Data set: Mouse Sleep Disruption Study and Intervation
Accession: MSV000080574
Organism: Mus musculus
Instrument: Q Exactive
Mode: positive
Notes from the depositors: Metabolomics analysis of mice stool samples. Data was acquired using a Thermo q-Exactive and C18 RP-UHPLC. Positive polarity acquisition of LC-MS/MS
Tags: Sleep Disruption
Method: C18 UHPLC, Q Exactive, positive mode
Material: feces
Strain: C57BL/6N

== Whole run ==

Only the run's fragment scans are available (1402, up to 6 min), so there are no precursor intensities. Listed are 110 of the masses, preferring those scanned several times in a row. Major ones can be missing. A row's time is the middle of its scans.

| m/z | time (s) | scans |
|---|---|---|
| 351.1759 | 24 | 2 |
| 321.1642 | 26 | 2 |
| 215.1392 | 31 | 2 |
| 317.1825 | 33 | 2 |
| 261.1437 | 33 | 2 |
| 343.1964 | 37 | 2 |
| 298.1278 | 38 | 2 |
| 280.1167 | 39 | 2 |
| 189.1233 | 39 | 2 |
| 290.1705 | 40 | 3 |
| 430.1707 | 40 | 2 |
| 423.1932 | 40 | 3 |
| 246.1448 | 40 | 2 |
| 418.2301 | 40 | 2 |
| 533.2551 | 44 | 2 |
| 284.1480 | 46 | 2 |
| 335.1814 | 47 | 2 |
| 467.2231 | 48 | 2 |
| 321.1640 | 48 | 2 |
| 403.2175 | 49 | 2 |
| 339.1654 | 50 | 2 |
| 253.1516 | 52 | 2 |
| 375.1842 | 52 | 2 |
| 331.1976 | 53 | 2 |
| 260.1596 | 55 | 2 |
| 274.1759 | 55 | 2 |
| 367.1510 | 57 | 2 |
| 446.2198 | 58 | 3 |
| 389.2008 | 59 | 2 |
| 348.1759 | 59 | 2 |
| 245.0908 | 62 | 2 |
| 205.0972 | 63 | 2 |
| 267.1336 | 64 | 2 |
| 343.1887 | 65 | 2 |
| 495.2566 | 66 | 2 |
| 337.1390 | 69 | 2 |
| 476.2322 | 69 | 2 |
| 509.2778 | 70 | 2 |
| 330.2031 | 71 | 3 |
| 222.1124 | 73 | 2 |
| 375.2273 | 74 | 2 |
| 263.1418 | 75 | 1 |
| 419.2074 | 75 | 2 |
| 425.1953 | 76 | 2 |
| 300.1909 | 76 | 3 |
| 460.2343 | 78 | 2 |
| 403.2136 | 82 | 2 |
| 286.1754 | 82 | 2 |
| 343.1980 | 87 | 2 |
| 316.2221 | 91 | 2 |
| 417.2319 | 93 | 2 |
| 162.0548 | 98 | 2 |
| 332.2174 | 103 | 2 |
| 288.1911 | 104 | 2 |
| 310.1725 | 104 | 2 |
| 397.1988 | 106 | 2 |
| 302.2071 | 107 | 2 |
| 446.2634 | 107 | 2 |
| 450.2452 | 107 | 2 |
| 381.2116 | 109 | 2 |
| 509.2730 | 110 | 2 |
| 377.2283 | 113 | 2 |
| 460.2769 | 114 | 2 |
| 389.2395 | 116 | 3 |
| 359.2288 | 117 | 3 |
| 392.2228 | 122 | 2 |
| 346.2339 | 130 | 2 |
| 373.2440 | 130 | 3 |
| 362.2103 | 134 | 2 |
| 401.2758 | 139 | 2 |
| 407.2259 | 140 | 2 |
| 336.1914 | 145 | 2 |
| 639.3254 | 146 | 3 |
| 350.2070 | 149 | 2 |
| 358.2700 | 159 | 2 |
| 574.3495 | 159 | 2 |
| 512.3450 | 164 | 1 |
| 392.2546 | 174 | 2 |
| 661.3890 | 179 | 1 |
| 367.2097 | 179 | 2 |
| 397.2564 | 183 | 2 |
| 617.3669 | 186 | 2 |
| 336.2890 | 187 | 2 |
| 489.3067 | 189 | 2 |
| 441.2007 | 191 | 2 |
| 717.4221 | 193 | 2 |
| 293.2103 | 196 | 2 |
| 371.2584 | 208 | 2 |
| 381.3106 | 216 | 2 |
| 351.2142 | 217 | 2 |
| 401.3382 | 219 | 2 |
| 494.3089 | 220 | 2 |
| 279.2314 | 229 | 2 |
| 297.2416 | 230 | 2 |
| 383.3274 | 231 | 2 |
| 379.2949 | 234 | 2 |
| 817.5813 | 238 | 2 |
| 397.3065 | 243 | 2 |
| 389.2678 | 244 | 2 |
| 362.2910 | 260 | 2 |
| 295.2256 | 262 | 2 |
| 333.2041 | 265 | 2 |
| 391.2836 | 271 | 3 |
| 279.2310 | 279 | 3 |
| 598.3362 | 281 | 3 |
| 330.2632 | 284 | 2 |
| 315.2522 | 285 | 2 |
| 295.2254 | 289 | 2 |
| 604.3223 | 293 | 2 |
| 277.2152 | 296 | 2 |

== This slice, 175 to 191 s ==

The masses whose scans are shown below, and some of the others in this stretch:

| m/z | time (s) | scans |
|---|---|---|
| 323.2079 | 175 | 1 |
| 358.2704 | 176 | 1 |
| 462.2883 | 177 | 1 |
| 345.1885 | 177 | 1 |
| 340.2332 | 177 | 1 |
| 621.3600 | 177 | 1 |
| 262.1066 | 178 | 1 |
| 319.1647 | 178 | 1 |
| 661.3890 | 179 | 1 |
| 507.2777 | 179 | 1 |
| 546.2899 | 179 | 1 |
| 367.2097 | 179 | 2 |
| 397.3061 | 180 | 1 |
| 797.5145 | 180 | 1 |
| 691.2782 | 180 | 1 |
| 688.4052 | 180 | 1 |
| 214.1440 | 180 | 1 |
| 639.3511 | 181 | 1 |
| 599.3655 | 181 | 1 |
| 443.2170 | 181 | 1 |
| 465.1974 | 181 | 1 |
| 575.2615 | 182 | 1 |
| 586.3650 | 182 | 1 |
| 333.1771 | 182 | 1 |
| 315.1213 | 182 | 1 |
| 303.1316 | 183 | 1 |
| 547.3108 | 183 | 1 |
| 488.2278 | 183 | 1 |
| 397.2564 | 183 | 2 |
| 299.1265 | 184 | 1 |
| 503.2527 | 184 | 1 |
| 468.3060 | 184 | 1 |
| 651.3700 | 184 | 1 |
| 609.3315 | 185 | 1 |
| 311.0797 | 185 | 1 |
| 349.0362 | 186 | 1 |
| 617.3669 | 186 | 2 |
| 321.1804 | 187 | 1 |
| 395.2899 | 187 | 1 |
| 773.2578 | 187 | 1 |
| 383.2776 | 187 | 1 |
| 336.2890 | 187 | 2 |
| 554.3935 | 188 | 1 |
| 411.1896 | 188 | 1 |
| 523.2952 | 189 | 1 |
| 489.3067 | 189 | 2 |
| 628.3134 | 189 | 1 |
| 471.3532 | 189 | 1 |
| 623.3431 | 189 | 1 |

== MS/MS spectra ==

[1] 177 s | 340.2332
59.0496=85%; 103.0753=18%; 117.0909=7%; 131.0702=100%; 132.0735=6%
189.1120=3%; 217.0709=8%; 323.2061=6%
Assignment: Ion C15H34NO7+, likely [M+NH4]+ of C15H30O7; structure open. Estimated probability 1.00. Class: Organooxygen compounds.
Possible structures for C15H30O7 [M+NH4]+ (probability): CC(O)COC(C)COC(C)COC(C)COC(C)C(=O)O (in silico): 17% | other: 83%
Annotated peaks: 323.2061: C15H31O7+ (loss of NH3) | 131.0702: C6H11O3+ | 117.0909: C6H13O2+ | 103.0753: C5H11O2+ | 59.0496: C3H7O+

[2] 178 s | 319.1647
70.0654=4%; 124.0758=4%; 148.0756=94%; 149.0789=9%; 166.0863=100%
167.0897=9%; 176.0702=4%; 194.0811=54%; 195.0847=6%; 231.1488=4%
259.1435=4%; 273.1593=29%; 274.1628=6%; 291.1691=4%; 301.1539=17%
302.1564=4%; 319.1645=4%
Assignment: Ion C17H23N2O4+, likely [M+H]+ of C17H22N2O4; structure open. Estimated probability 0.96.
Annotated peaks: 319.1645: C17H23N2O4+ precursor | 301.1539: C17H21N2O3+ (loss of H2O) | 273.1593: C16H21N2O2+ (loss of CH2O2) | 259.1435: C15H19N2O2+ (loss of C2H4O2) | 231.1488: C14H19N2O+ (loss of C3H4O3) | 194.0811: C10H12NO3+ | 176.0702: C10H10NO2+ | 166.0863: C9H12NO2+ | 148.0756: C9H10NO+

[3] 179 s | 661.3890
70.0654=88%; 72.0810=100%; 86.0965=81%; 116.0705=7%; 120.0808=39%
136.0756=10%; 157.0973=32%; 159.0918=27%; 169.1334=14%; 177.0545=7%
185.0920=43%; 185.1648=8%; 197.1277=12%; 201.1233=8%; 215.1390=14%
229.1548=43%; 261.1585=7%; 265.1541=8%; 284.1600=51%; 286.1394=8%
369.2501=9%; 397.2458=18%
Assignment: Ion C33H53N6O8+, likely [M+H]+ of C33H52N6O8; structure open. Estimated probability 0.85. Class: Polypeptides. This scan alone may not settle the call.
Possible structures for C33H52N6O8 [M+H]+ (probability): CC(C)CC(NC(=O)C(N)Cc1ccccc1)C(=O)NC(C(=O)NC(CO)C(=O)N1CCCC1C(=O)NC(C(=O)O)C(C)C)C(C)C (in silico): 12% | other: 88%
Annotated peaks: 286.1394: C12H20N3O5+ | 284.1600: C13H22N3O4+ | 265.1541: C14H21N2O3+ | 261.1585: C15H21N2O2+ | 229.1548: C11H21N2O3+ | 215.1390: C10H19N2O3+ | 201.1233: C9H17N2O3+ | 197.1277: C10H17N2O2+ | 185.1648: C10H21N2O+ | 185.0920: C8H13N2O3+ | 177.0545: C10H9O3+ | 169.1334: C9H17N2O+ | 159.0918: C10H11N2+ | 157.0973: C7H13N2O2+ | 136.0756: C8H10NO+ | 116.0705: C5H10NO2+ | 86.0965: C5H12N+ | 72.0810: C4H10N+ | 70.0654: C4H8N+

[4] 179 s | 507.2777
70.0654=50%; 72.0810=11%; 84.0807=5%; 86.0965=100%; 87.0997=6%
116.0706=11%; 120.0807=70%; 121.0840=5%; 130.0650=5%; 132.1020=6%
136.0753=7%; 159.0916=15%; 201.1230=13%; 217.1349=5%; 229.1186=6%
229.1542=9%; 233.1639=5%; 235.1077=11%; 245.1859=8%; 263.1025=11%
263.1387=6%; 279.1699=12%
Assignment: Ion C25H39N4O7+, likely [M+H]+ of C25H38N4O7; structure open. Estimated probability 0.96. Class: Polypeptides.
Annotated peaks: 279.1699: C15H23N2O3+ | 263.1387: C14H19N2O3+ | 263.1025: C13H15N2O4+ | 245.1859: C12H25N2O3+ | 235.1077: C12H15N2O3+ | 233.1639: C14H21N2O+ | 229.1542: C11H21N2O3+ | 229.1186: C10H17N2O4+ | 217.1349: C13H17N2O+ | 201.1230: C9H17N2O3+ | 159.0916: C10H11N2+ | 136.0753: C8H10NO+ | 132.1020: C6H14NO2+ | 130.0650: C9H8N+ | 116.0706: C5H10NO2+ | 86.0965: C5H12N+ | 84.0807: C5H10N+ | 72.0810: C4H10N+ | 70.0654: C4H8N+

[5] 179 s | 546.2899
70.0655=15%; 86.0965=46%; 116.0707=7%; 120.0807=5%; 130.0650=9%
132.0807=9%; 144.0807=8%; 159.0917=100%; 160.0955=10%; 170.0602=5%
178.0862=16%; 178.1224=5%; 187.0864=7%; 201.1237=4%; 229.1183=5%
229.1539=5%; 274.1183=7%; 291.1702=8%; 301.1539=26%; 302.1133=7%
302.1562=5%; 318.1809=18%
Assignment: Ion C27H40N5O7+, likely [M+H]+ of C27H39N5O7; structure open. Estimated probability 0.92. Class: Polypeptides. This scan alone may not settle the call.
Annotated peaks: 318.1809: C17H24N3O3+ | 302.1133: C15H16N3O4+ | 301.1539: C17H21N2O3+ | 291.1702: C16H23N2O3+ | 274.1183: C14H16N3O3+ | 229.1539: C11H21N2O3+ | 229.1183: C10H17N2O4+ | 201.1237: C9H17N2O3+ | 187.0864: C11H11N2O+ | 178.1224: C11H16NO+ | 178.0862: C10H12NO2+ | 170.0602: C11H8NO+ | 159.0917: C10H11N2+ | 144.0807: C10H10N+ | 132.0807: C9H10N+ | 130.0650: C9H8N+ | 116.0707: C5H10NO2+ | 86.0965: C5H12N+ | 70.0655: C4H8N+

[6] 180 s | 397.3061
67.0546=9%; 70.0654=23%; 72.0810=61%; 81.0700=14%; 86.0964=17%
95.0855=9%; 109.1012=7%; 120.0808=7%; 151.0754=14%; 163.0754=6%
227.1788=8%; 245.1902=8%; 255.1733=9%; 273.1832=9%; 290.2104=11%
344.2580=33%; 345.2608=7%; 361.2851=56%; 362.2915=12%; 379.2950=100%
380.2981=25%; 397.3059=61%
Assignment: Ion C22H41N2O4+, likely [M+H]+ of C22H40N2O4; structure open. Estimated probability 0.97.
Annotated peaks: 397.3059: C22H41N2O4+ precursor | 379.2950: C22H39N2O3+ (loss of H2O) | 362.2915: C22H38N2O2+• | 361.2851: C22H37N2O2+ (loss of 2 H2O) | 344.2580: C22H34NO2+ (loss of 2 H2O + NH3) | 163.0754: C10H11O2+ | 151.0754: C9H11O2+ | 109.1012: C8H13+ | 95.0855: C7H11+ | 86.0964: C5H12N+ | 81.0700: C6H9+ | 72.0810: C4H10N+ | 70.0654: C4H8N+ | 67.0546: C5H7+

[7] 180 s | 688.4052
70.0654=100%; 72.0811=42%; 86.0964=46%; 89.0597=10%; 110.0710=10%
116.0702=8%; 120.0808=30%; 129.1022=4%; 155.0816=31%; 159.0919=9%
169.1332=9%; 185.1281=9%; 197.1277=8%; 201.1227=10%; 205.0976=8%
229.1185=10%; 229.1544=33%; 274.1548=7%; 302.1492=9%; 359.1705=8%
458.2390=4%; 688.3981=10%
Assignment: By mass alone: 116.0702 C5H10NO2+, 89.0597 C4H9O2+, 86.0964 C5H12N+, 72.0811 C4H10N+, 70.0654 C4H8N+. Commonly read as 86.0964 (leucine or isoleucine immonium), 70.0654 (proline immonium), though other structures fit.

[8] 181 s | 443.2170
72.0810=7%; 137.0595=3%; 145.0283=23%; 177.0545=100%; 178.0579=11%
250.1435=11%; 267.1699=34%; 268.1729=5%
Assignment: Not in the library, but it fragments like Diferuloyl putrescine (COc1cc(C=CC(=O)NCCCCNC(=O)C=Cc2ccc(O)c(OC)c2)ccc1O) offset by +2.0157 = +H2. Likely C24H30N2O6, observed as [M+H]+. Probably two more hydrogens (a reduced form); the site is not known. The formula is firmer than the structure.
Annotated peaks: 267.1699: C14H23N2O3+ | 250.1435: C14H20NO3+ | 177.0545: C10H9O3+ | 145.0283: C9H5O2+

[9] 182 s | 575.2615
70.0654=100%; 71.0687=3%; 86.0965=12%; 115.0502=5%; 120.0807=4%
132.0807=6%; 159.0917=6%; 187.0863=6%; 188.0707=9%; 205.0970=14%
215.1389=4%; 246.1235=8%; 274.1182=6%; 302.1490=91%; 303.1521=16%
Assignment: The ion is C30H35N6O6+. Estimated probability 0.98. Class: Polypeptides.
Annotated peaks: 302.1490: C16H20N3O3+ | 274.1182: C14H16N3O3+ | 246.1235: C13H16N3O2+ | 205.0970: C11H13N2O2+ | 188.0707: C11H10NO2+ | 187.0863: C11H11N2O+ | 159.0917: C10H11N2+ | 132.0807: C9H10N+ | 115.0502: C4H7N2O2+ | 86.0965: C5H12N+ | 70.0654: C4H8N+

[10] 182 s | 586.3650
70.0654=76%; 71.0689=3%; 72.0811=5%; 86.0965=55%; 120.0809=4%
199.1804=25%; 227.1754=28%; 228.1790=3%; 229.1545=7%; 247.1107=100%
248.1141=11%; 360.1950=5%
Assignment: Ion C28H52N5O6S+, likely [M+H]+ of C28H51N5O6S; structure open. Estimated probability 0.99. Class: Polypeptides.
Annotated peaks: 360.1950: C16H30N3O4S+ | 229.1545: C11H21N2O3+ | 227.1754: C12H23N2O2+ | 199.1804: C11H23N2O+ | 86.0965: C5H12N+ | 72.0811: C4H10N+ | 70.0654: C4H8N+

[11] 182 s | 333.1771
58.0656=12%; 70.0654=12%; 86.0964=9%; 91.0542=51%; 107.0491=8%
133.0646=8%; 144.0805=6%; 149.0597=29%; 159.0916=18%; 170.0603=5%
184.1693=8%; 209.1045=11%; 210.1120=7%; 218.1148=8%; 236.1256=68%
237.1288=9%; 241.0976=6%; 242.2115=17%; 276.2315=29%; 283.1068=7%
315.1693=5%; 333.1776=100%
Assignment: Ion C16H26N2NaO4+, likely [M+Na]+ of C16H26N2O4; structure open. This scan alone may not settle the call. Estimated probability 0.81.
Annotated peaks: 333.1776: C16H26N2NaO4+ precursor | 315.1693: C16H24N2NaO3+ (loss of H2O) | 236.1256: C11H19NNaO3+ (loss of C5H7NO) | 218.1148: C11H17NNaO2+ | 210.1120: C11H16NO3+ | 209.1045: C11H15NO3+• | 184.1693: C11H22NO+ | 170.0603: C11H8NO+ | 159.0916: C10H11N2+ | 149.0597: C9H9O2+ | 144.0805: C10H10N+ | 133.0646: C9H9O+ | 107.0491: C7H7O+ | 91.0542: C7H7+ | 86.0964: C5H12N+ | 70.0654: C4H8N+ | 58.0656: C3H8N+

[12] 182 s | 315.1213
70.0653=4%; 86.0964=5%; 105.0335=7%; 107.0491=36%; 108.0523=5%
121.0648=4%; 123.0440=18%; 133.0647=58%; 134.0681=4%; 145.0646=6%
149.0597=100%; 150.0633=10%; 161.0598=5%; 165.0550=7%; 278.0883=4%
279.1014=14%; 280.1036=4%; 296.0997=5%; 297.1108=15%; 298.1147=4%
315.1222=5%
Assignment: Ion C18H19O5+, likely [M+H]+ of C18H18O5; structure open. Estimated probability 0.97. Class: Furanoid lignans.
Possible structures for C18H18O5 [M+H]+ (probability): 4-Hydroxyenterolactone, O=C1OCC(Cc2cccc(O)c2)C1Cc1ccc(O)c(O)c1: 23% | 4'-Hydroxyenterolactone, O=C1OCC(Cc2ccc(O)c(O)c2)C1Cc1cccc(O)c1: 20% | 5-Hydroxyenterolactone, O=C1OCC(Cc2cccc(O)c2)C1Cc1cc(O)cc(O)c1: 6% | 2'-Hydroxyenterolactone, O=C1OCC(Cc2cccc(O)c2O)C1Cc1cccc(O)c1: 5% | other: 46%
Annotated peaks: 315.1222: C18H19O5+ precursor | 297.1108: C18H17O4+ (loss of H2O) | 279.1014: C18H15O3+ (loss of 2 H2O) | 165.0550: C9H9O3+ | 161.0598: C10H9O2+ | 149.0597: C9H9O2+ | 145.0646: C10H9O+ | 133.0647: C9H9O+ | 123.0440: C7H7O2+ | 107.0491: C7H7O+ | 105.0335: C7H5O+

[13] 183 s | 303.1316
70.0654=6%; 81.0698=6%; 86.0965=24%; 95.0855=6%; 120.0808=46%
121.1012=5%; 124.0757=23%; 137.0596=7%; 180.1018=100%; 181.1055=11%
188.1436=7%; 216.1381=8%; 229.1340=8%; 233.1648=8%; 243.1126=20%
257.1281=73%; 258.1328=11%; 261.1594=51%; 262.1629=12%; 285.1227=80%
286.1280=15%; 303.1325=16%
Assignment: Tentative composition C16H19N2O4+. This scan alone may not settle the call. Estimated probability 0.67.
Annotated peaks: 303.1325: C16H19N2O4+ precursor | 285.1227: C16H17N2O3+ (loss of H2O) | 257.1281: C15H17N2O2+ (loss of CH2O2) | 243.1126: C14H15N2O2+ (loss of C2H4O2) | 229.1340: C14H17N2O+ (loss of C2H2O3) | 216.1381: C14H18NO+ (loss of C2HNO3) | 188.1436: C13H18N+ | 180.1018: C10H14NO2+ | 137.0596: C8H9O2+ | 124.0757: C7H10NO+ | 121.1012: C9H13+ | 95.0855: C7H11+ | 86.0965: C5H12N+ | 81.0698: C6H9+ | 70.0654: C4H8N+

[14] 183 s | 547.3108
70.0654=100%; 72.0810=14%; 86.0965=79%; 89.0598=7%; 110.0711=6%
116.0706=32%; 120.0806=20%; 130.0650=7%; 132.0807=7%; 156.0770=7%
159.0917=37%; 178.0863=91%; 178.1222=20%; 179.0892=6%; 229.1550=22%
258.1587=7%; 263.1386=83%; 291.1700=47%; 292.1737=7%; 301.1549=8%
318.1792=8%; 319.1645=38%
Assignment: Ion C28H43N4O7+, likely [M+H]+ of C28H42N4O7; structure open. This scan alone may not settle the call. Estimated probability 0.88.
Annotated peaks: 319.1645: C17H23N2O4+ | 318.1792: C17H24N3O3+ | 301.1549: C17H21N2O3+ | 291.1700: C16H23N2O3+ | 263.1386: C14H19N2O3+ | 258.1587: C15H20N3O+ | 229.1550: C11H21N2O3+ | 178.1222: C11H16NO+ | 178.0863: C10H12NO2+ | 159.0917: C10H11N2+ | 156.0770: C6H10N3O2+ | 132.0807: C9H10N+ | 130.0650: C9H8N+ | 116.0706: C5H10NO2+ | 110.0711: C5H8N3+ | 86.0965: C5H12N+ | 72.0810: C4H10N+ | 70.0654: C4H8N+

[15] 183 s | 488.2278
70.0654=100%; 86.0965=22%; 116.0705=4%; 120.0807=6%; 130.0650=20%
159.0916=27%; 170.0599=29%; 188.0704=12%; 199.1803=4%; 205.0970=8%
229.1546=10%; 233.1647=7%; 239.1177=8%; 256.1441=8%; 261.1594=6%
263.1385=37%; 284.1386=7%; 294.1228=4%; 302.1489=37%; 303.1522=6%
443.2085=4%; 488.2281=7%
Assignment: [M+H]+ of C27H29N5O4; probably NC(Cc1c[nH]c2ccccc12)C(=O)N1CCCC1C(=O)NC(Cc1c[nH]c2ccccc12)C(=O)O or a near isomer. Estimated probability 0.73.
Annotated peaks: 488.2281: C27H30N5O4+ precursor | 443.2085: C26H27N4O3+ (loss of CH3NO) | 302.1489: C16H20N3O3+ | 294.1228: C17H16N3O2+ | 284.1386: C16H18N3O2+ | 263.1385: C14H19N2O3+ | 261.1594: C15H21N2O2+ | 256.1441: C15H18N3O+ | 239.1177: C15H15N2O+ | 233.1647: C14H21N2O+ | 229.1546: C11H21N2O3+ | 205.0970: C11H13N2O2+ | 188.0704: C11H10NO2+ | 170.0599: C11H8NO+ | 159.0916: C10H11N2+ | 130.0650: C9H8N+ | 116.0705: C5H10NO2+ | 86.0965: C5H12N+ | 70.0654: C4H8N+

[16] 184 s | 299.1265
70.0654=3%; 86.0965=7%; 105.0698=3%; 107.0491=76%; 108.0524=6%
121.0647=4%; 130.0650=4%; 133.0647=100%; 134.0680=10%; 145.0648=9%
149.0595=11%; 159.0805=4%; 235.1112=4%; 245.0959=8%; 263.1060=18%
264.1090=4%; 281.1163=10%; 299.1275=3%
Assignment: Enterolactone, C18H18O4, [M+H]+, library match (level 2). SMILES O=C1OCC(Cc2cccc(O)c2)C1Cc1cccc(O)c1 Regioisomers cannot be ruled out by MS2. Belongs to Lignans, neolignans and related compounds / Furanoid lignans.
Annotated peaks: 299.1275: C18H19O4+ precursor | 281.1163: C18H17O3+ (loss of H2O) | 263.1060: C18H15O2+ (loss of 2 H2O) | 245.0959: C18H13O+ (loss of 3 H2O) | 235.1112: C17H15O+ (loss of CH2O2 + H2O) | 159.0805: C11H11O+ | 149.0595: C9H9O2+ | 145.0648: C10H9O+ | 133.0647: C9H9O+ | 121.0647: C8H9O+ | 107.0491: C7H7O+ | 105.0698: C8H9+

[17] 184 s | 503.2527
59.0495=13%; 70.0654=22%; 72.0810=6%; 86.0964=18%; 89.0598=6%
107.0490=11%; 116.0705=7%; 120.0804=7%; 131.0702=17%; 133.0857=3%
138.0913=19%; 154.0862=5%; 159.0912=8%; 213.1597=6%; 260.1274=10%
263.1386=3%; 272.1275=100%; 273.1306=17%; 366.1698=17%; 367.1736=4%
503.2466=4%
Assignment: By mass alone: 159.0912 C10H11N2+, 116.0705 C5H10NO2+, 89.0598 C4H9O2+, 86.0964 C5H12N+, 72.0810 C4H10N+, 70.0654 C4H8N+, 59.0495 C3H7O+. Commonly read as 86.0964 (leucine or isoleucine immonium), 70.0654 (proline immonium), though other structures fit.

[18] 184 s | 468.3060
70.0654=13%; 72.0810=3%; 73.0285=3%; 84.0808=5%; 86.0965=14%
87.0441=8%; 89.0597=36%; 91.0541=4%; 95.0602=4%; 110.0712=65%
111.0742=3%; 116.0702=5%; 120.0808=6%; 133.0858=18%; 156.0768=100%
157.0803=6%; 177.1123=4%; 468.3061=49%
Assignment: Tentative composition C24H42N3O6+. This scan alone may not settle the call. Estimated probability 0.72.
Annotated peaks: 468.3061: C24H42N3O6+ precursor | 156.0768: C6H10N3O2+ | 116.0702: C5H10NO2+ | 110.0712: C5H8N3+ | 91.0541: C7H7+ | 87.0441: C4H7O2+ | 86.0965: C5H12N+ | 84.0808: C5H10N+ | 70.0654: C4H8N+

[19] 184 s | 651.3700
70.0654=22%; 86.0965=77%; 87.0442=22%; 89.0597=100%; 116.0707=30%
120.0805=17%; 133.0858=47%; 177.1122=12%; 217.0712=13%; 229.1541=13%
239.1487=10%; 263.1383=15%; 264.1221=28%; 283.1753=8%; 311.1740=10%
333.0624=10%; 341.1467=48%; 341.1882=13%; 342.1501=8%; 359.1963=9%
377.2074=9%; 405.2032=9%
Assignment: Tentative composition C29H52N6NaO9+. This ion alone may not settle the call. Estimated probability 0.63.
Annotated peaks: 377.2074: C20H29N2O5+ | 229.1541: C11H21N2O3+ | 133.0858: C6H13O3+ | 116.0707: C5H10NO2+ | 89.0597: C4H9O2+ | 87.0442: C4H7O2+ | 86.0965: C5H12N+ | 70.0654: C4H8N+

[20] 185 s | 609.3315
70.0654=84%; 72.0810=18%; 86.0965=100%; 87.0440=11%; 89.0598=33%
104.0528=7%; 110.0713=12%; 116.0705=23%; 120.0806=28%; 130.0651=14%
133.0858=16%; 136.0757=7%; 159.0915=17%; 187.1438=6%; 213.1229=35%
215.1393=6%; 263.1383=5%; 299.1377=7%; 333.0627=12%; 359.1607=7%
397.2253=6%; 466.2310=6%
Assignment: Tentative composition C33H45N4O7+. This scan alone may not settle the call. Estimated probability 0.73.
Annotated peaks: 466.2310: C26H32N3O5+ | 359.1607: C19H23N2O5+ | 333.0627: C17H9N4O4+ | 299.1377: C17H19N2O3+ | 263.1383: C14H19N2O3+ | 215.1393: C10H19N2O3+ | 213.1229: C10H17N2O3+ | 187.1438: C9H19N2O2+ | 159.0915: C10H11N2+ | 136.0757: C8H10NO+ | 130.0651: C9H8N+ | 116.0705: C5H10NO2+ | 110.0713: C5H8N3+ | 87.0440: C4H7O2+ | 86.0965: C5H12N+ | 72.0810: C4H10N+ | 70.0654: C4H8N+

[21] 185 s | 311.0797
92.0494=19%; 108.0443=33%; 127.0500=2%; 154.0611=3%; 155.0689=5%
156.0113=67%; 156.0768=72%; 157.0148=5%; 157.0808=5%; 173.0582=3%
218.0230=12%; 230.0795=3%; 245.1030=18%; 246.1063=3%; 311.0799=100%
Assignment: Putatively Sulfadimethoxine (C12H14N4O4S, [M+H]+): COc1cc(NS(=O)(=O)c2ccc(N)cc2)nc(OC)n1 The spectrum does not separate it from Sulfadoxine (COc1ncnc(NS(=O)(=O)c2ccc(N)cc2)c1OC). Belongs to Benzene and substituted derivatives.
Annotated peaks: 311.0799: C12H15N4O4S+ precursor | 245.1030: C12H13N4O2+ (loss of H2O2S) | 218.0230: C6H8N3O4S+ (loss of C6H7N) | 156.0768: C6H10N3O2+ | 156.0113: C6H6NO2S+ | 154.0611: C6H8N3O2+ | 127.0500: C5H7N2O2+ | 108.0443: C6H6NO+ | 92.0494: C6H6N+

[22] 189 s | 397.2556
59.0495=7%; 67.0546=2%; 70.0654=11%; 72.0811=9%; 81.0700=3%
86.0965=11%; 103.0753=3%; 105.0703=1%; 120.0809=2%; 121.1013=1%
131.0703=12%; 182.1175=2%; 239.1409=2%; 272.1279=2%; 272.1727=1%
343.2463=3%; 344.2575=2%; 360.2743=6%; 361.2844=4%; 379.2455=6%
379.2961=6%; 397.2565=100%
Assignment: Mass differences fit H2O to 379.2455. By mass alone: 121.1013 C9H13+, 105.0703 C8H9+, 86.0965 C5H12N+, 81.0700 C6H9+, 72.0811 C4H10N+, 70.0654 C4H8N+, 67.0546 C5H7+, 59.0495 C3H7O+. Commonly read as 86.0965 (leucine or isoleucine immonium), 70.0654 (proline immonium), though other structures fit.

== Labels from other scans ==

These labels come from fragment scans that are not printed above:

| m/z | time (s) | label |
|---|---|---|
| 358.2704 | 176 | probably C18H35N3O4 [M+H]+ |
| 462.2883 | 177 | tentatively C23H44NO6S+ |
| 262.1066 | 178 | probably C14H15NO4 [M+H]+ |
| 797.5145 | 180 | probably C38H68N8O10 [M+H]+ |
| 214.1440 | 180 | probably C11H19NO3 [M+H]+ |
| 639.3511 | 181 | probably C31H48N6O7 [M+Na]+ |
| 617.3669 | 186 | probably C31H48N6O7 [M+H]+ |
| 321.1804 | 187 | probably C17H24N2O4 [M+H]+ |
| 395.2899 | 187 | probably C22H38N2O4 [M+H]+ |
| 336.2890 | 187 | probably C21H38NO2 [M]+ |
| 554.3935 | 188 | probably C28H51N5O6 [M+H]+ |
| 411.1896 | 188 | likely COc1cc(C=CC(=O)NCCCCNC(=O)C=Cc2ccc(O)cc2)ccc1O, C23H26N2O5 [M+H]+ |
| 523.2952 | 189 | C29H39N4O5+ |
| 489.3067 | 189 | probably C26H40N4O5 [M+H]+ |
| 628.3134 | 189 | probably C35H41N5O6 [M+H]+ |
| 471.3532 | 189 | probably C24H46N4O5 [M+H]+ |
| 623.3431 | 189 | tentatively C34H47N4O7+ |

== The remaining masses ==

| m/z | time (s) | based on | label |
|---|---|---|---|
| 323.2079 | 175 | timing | probably [M+H]+ of the molecule that gives 340.2332 (C15H30O7) |
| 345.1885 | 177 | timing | probably [M+Na]+ of the molecule that gives 340.2332 (C15H30O7) |
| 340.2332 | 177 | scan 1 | probably C15H30O7 [M+NH4]+ |
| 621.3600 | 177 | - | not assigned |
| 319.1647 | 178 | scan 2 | probably C17H22N2O4 [M+H]+ |
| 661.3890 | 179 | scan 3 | probably C33H52N6O8 [M+H]+ |
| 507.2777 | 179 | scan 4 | probably C25H38N4O7 [M+H]+ |
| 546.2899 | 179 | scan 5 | probably C27H39N5O7 [M+H]+ |
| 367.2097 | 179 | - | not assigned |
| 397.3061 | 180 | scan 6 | probably C22H40N2O4 [M+H]+ |
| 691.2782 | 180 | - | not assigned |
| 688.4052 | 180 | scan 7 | not assigned |
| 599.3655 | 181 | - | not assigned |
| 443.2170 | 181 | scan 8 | probably C24H30N2O6 [M+H]+ |
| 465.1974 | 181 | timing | probably [M+Na]+ of the molecule that gives 443.2170 (C24H30N2O6) |
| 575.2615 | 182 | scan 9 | C30H35N6O6+ |
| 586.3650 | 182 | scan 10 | probably C28H51N5O6S [M+H]+ |
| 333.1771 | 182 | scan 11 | probably C16H26N2O4 [M+Na]+ |
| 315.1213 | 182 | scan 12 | probably C18H18O5 [M+H]+ |
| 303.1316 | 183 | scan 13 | tentatively C16H19N2O4+ |
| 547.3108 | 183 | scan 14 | probably C28H42N4O7 [M+H]+ |
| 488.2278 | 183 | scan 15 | likely NC(Cc1c[nH]c2ccccc12)C(=O)N1CCCC1C(=O)NC(Cc1c[nH]c2ccccc12)C(=O)O or an isomer, C27H29N5O4 [M+H]+ |
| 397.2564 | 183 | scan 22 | not assigned |
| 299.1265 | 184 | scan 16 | putatively Enterolactone, C18H18O4 [M+H]+ |
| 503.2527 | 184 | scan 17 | not assigned |
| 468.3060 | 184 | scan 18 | tentatively C24H42N3O6+ |
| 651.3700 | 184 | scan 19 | tentatively C29H52N6NaO9+ |
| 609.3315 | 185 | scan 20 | tentatively C33H45N4O7+ |
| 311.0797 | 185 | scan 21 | putatively Sulfadimethoxine or an isomer, C12H14N4O4S [M+H]+, often an added standard |
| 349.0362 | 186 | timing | probably [M+K]+ of the molecule that gives 311.0797 (putatively Sulfadimethoxine or an isomer), often an added standard |
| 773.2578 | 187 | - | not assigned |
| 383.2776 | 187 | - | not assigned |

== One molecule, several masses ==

- At 177 s, 3 masses probably come from one molecule, C15H30O7: 340.2332 [M+NH4]+, 323.2079 [M+H]+ and 345.1885 [M+Na]+.
- At 181 s, 2 masses probably come from one molecule, C24H30N2O6: 443.2170 [M+H]+ and 465.1974 [M+Na]+.
- At 185 s, 2 masses probably come from one molecule, putatively Sulfadimethoxine or an isomer (C12H14N4O4S), often an added standard: 311.0797 [M+H]+ and 349.0362 [M+K]+.